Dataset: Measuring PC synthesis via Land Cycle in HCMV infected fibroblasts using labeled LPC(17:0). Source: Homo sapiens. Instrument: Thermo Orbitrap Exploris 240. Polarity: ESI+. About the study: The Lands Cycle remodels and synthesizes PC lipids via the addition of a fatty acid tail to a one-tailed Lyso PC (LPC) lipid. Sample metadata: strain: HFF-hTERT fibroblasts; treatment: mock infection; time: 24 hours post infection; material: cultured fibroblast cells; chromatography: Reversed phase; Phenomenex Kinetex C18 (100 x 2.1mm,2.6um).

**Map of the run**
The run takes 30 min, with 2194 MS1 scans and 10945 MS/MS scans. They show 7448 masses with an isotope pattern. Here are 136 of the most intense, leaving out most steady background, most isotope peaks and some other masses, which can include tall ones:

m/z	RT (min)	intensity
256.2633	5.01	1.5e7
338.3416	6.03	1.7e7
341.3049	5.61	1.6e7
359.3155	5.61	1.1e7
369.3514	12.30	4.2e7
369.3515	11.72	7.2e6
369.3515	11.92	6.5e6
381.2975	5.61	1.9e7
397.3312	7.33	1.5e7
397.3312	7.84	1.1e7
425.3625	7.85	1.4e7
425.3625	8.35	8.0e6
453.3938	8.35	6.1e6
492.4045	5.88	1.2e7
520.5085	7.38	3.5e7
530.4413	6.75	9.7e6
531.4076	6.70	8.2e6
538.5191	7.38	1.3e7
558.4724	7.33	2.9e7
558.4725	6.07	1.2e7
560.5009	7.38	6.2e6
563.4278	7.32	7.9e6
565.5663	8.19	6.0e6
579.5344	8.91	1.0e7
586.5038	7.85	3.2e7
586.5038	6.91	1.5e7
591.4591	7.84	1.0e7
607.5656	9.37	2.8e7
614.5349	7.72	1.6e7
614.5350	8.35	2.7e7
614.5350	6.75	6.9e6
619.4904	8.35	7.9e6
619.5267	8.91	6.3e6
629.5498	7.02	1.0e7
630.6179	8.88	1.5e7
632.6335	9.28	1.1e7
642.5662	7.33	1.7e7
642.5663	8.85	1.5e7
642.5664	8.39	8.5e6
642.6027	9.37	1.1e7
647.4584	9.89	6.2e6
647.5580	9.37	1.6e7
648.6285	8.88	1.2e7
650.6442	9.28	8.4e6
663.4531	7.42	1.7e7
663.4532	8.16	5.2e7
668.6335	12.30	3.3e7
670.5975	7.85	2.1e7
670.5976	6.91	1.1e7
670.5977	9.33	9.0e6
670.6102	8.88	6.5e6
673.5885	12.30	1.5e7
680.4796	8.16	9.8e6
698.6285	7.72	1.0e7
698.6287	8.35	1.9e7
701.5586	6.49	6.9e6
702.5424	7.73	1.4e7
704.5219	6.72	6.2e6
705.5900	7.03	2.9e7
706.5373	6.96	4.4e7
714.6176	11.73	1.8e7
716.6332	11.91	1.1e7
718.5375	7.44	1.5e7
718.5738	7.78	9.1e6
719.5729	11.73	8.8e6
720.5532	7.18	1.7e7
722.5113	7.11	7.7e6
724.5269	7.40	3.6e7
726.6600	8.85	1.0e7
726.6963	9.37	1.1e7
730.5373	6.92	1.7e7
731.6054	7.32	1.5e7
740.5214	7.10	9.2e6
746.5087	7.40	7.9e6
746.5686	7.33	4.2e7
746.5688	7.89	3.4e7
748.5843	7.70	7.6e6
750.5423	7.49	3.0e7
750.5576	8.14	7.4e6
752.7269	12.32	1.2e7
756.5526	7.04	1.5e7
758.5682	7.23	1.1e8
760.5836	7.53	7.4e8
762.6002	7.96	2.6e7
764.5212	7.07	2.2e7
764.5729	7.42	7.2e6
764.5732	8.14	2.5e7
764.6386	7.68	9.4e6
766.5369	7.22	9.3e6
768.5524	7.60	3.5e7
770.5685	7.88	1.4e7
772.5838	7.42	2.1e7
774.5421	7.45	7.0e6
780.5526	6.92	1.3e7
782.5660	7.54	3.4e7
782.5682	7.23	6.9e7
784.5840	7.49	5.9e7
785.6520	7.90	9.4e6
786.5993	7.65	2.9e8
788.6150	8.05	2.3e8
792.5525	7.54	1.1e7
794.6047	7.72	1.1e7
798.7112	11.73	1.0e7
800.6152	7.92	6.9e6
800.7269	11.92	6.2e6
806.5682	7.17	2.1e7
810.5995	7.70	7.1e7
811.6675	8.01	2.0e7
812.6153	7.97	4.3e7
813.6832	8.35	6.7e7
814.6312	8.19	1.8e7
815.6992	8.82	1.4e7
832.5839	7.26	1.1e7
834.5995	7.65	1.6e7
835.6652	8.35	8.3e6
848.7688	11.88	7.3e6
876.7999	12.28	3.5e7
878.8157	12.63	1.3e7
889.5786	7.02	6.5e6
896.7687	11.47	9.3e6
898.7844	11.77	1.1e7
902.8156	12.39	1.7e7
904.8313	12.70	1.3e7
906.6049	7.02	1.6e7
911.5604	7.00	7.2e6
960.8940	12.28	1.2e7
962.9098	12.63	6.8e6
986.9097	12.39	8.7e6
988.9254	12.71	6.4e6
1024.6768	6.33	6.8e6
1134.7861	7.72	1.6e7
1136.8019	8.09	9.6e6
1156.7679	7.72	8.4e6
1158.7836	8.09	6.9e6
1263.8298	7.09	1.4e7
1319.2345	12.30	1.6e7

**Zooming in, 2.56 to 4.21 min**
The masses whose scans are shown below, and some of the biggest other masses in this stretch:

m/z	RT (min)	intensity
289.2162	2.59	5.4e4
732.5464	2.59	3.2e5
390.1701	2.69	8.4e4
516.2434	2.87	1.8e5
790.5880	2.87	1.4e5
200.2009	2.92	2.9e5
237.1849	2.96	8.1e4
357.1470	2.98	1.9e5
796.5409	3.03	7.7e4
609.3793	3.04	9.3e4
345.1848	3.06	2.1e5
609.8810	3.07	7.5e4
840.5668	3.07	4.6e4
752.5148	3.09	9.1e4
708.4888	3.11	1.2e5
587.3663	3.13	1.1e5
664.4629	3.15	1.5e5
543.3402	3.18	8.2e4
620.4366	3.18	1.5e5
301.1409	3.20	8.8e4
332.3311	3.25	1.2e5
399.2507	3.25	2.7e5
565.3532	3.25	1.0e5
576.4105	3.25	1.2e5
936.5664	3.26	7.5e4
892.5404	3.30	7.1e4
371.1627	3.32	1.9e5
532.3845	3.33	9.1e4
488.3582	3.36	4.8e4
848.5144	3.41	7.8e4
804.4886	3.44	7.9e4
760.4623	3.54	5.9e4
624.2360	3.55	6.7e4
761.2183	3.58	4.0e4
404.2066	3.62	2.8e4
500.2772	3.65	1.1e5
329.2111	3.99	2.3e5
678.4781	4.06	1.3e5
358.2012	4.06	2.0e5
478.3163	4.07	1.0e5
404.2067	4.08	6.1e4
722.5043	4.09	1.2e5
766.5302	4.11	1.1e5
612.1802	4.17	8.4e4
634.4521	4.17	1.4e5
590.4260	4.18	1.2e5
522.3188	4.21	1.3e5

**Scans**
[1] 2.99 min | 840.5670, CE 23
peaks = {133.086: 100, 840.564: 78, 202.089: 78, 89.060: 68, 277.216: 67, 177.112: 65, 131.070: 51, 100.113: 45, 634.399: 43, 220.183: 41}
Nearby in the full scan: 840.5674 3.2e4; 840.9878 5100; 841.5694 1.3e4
Tentative composition C42H82NO15+. This scan alone may not settle the call.
Fragment ions: 840.564 C42H82NO15+ precursor | 634.399 C28H60NO14+ | 277.216 C18H29O2+ | 177.112 C8H17O4+ | 133.086 C6H13O3+ | 131.070 C6H11O3+ | 89.060 C4H9O2+

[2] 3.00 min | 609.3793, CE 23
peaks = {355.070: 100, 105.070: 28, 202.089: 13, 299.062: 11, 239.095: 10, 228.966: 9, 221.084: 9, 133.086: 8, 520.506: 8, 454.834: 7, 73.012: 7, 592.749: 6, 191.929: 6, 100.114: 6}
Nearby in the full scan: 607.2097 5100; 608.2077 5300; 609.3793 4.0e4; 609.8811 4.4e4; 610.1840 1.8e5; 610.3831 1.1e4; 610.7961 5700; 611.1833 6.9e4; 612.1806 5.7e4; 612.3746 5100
Reads as siloxane background ion. The spectrum may be mixed.

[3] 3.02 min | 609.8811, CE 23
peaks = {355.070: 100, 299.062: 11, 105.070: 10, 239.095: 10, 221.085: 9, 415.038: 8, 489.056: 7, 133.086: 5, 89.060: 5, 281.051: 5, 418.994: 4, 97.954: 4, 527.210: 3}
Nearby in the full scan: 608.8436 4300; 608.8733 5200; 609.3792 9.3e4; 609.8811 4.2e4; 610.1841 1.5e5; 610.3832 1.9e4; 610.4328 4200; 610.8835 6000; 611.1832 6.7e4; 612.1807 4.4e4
Reads as siloxane background ion. The spectrum may be mixed.

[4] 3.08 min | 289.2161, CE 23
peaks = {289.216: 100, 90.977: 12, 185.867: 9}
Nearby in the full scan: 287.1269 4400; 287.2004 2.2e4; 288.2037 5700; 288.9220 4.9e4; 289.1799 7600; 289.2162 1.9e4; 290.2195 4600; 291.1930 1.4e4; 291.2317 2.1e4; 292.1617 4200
Tentative composition C19H29O2+. This scan alone may not settle the call. The spectrum may be mixed.

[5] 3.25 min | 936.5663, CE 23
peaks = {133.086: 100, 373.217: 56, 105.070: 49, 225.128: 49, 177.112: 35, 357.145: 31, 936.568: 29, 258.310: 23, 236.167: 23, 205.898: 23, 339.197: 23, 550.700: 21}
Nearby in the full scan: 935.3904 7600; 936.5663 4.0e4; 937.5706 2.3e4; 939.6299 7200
No formula scored well. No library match.

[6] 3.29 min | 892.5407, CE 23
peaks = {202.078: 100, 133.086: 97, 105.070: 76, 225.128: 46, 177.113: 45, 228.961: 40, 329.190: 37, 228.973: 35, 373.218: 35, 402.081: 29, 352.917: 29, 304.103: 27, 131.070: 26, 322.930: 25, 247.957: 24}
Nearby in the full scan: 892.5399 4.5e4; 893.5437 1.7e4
Tentative composition C48H78NO14+. This scan alone may not settle the call.
Fragment ions: 402.081 C19H16NO9+ | 329.190 C24H25O+ | 304.103 C12H18NO8+ | 225.128 C16H17O+ | 202.078 C16H10+• | 131.070 C6H11O3+ | 105.070 C8H9+

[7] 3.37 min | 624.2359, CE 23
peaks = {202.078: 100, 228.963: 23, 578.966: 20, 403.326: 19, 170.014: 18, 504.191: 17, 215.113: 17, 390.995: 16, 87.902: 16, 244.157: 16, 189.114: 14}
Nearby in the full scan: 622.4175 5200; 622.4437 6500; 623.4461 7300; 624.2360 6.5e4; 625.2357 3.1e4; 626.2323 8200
Tentative formulas, best first: C30H37F3N3O6S+ 0.21. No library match.

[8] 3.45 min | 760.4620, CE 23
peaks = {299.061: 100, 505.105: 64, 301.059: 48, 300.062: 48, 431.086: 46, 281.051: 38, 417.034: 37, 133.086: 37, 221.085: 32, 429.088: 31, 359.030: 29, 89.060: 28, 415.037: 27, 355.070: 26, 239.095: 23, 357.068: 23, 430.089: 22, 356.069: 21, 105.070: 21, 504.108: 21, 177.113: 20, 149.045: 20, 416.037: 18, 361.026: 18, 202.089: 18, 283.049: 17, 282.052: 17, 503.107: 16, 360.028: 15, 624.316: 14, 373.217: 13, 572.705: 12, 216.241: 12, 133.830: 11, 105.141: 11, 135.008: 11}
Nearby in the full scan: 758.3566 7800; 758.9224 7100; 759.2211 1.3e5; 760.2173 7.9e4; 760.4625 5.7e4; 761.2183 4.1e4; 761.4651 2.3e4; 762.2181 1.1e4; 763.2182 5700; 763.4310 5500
No formula scored well. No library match. The spectrum may be mixed.

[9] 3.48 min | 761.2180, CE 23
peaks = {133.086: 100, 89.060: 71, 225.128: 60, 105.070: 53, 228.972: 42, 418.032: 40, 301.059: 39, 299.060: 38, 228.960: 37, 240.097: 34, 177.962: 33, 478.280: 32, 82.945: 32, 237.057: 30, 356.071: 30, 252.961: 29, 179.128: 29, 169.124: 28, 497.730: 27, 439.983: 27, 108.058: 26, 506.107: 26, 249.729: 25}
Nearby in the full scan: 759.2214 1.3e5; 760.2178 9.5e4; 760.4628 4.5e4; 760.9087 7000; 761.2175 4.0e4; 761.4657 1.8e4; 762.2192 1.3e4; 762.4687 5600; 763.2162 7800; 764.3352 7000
No formula scored well. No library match.

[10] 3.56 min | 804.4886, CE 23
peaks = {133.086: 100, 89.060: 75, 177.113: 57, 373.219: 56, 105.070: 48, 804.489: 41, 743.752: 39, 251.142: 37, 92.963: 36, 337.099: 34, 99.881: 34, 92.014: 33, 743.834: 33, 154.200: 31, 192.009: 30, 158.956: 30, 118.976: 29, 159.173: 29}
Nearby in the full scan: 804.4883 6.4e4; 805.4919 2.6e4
Tentative composition C44H70NO12+.
Fragment ions: 804.489 C44H70NO12+ precursor | 337.099 C12H19NO10+• | 251.142 C18H19O+ | 105.070 C8H9+

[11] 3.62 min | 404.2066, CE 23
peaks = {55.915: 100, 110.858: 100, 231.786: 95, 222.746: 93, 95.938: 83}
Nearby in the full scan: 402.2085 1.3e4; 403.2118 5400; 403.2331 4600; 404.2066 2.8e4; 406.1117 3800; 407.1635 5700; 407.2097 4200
Tentative composition C22H30NO6+. Much of the strong signal is not assigned to this ion.

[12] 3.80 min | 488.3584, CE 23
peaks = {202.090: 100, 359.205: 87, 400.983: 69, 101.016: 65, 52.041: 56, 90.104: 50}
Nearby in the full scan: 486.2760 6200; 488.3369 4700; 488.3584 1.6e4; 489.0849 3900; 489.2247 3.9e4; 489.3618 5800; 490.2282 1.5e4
Tentative composition C26H50NO7+. This scan alone may not settle the call. Much of the strong signal is not assigned to this ion.

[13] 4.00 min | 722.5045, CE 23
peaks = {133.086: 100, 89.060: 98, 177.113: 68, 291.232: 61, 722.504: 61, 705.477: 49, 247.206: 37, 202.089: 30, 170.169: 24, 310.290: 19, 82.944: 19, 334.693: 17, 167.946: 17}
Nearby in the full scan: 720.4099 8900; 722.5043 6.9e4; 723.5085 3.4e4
Tentative composition C37H72NO12+.
Ranked candidates for C37H68O12 [M+NH4]+: CCCCCCCCCc1ccc(OCCOCCOCCOCCOCCOCCOCCOCCOCCOCCOCCO)cc1, p=24% | none of these, p=76%
Fragment ions: 722.504 C37H72NO12+ precursor | 705.477 C37H69O12+ (NH3 lost) | 291.232 C19H31O2+ | 247.206 C17H27O+ | 177.113 C8H17O4+ | 133.086 C6H13O3+ | 89.060 C4H9O2+

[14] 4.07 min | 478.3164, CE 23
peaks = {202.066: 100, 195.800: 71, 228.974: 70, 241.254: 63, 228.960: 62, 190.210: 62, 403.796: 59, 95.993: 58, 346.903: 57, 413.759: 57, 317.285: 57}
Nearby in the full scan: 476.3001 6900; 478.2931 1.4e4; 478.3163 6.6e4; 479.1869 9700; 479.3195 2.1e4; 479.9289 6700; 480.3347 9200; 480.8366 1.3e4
Tentative composition C27H44NO6+. This scan alone may not settle the call. Much of the strong signal is not assigned to this ion.

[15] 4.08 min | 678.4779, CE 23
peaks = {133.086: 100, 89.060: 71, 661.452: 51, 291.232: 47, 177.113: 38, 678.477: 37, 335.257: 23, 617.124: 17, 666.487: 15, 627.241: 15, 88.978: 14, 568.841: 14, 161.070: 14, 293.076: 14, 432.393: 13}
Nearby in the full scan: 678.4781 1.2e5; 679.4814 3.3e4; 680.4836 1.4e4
[M+NH4]+ of C35H64O11; best candidate, uncertain: CCCCCCCCCc1ccc(OCCOCCOCCOCCOCCOCCOCCOCCOCCOCCO)cc1.
Ranked candidates for C35H64O11 [M+NH4]+: CCCCCCCCCc1ccc(OCCOCCOCCOCCOCCOCCOCCOCCOCCOCCO)cc1, p=56% | CCCCCCCCCc1ccccc1OCCOCCOCCOCCOCCOCCOCCOCCOCCOCCO, p=4% | none of these, p=40%
Fragment ions: 678.477 C35H68NO11+ precursor | 661.452 C35H65O11+ (NH3 lost) | 335.257 C21H35O3+ | 291.232 C19H31O2+ | 177.113 C8H17O4+ | 133.086 C6H13O3+ | 89.060 C4H9O2+

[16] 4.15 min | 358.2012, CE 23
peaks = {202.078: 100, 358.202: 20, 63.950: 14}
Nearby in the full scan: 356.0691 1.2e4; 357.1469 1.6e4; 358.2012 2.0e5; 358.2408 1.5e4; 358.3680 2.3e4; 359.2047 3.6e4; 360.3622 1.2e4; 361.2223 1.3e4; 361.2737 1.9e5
Tentative composition C21H28NO4+. This scan alone may not settle the call.

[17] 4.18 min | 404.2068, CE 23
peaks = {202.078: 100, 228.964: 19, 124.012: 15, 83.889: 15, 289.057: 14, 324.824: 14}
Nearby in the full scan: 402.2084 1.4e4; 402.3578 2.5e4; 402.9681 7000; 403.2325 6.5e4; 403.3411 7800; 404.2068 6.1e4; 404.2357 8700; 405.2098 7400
Tentative formulas, best first: C22H30NO6+ 0.33. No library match.

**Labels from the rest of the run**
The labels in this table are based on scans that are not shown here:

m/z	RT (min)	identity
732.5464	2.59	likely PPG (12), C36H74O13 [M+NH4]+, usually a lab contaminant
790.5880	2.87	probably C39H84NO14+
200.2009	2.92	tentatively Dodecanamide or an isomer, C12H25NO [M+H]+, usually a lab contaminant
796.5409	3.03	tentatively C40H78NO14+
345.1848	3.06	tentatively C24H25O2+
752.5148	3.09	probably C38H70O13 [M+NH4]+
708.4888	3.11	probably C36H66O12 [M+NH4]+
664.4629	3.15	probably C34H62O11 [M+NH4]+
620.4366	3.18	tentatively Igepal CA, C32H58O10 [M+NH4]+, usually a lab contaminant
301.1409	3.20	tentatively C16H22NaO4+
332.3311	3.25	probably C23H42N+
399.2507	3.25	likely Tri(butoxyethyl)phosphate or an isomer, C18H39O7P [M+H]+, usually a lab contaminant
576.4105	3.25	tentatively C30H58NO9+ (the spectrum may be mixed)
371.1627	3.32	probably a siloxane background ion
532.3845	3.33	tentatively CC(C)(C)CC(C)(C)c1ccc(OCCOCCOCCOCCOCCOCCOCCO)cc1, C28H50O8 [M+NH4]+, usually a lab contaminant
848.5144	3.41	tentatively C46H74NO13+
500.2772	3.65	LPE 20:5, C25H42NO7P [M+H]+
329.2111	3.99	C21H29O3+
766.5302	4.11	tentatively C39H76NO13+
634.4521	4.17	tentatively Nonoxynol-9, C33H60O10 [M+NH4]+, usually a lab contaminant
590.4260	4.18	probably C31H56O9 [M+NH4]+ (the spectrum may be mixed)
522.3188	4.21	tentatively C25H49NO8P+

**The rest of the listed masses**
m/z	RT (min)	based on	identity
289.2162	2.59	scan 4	tentatively C19H29O2+ (the spectrum may be mixed)
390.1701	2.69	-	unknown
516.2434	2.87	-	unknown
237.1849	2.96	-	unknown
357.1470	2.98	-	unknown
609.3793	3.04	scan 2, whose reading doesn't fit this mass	unknown
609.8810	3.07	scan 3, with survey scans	probably an isotope peak of 609.3793
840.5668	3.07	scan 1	tentatively C42H82NO15+
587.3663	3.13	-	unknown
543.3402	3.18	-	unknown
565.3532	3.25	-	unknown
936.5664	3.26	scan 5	unknown
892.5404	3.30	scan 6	tentatively C48H78NO14+
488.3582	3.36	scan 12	tentatively C26H50NO7+ (the spectrum may be mixed)
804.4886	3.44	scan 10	tentatively C44H70NO12+
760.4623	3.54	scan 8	unknown
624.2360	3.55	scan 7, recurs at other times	unknown (perhaps background, or a peak's tail)
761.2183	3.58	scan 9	unknown
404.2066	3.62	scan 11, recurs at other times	tentatively C22H30NO6+ (the spectrum may be mixed) (perhaps background, or a peak's tail)
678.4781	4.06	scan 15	tentatively CCCCCCCCCc1ccc(OCCOCCOCCOCCOCCOCCOCCOCCOCCOCCO)cc1, C35H64O11 [M+NH4]+, usually a lab contaminant
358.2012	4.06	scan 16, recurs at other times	tentatively C21H28NO4+ (perhaps background, or a peak's tail)
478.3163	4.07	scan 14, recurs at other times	tentatively C27H44NO6+ (the spectrum may be mixed) (perhaps background, or a peak's tail)
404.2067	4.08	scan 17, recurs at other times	unknown (perhaps background, or a peak's tail)
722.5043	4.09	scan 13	tentatively C37H72NO12+
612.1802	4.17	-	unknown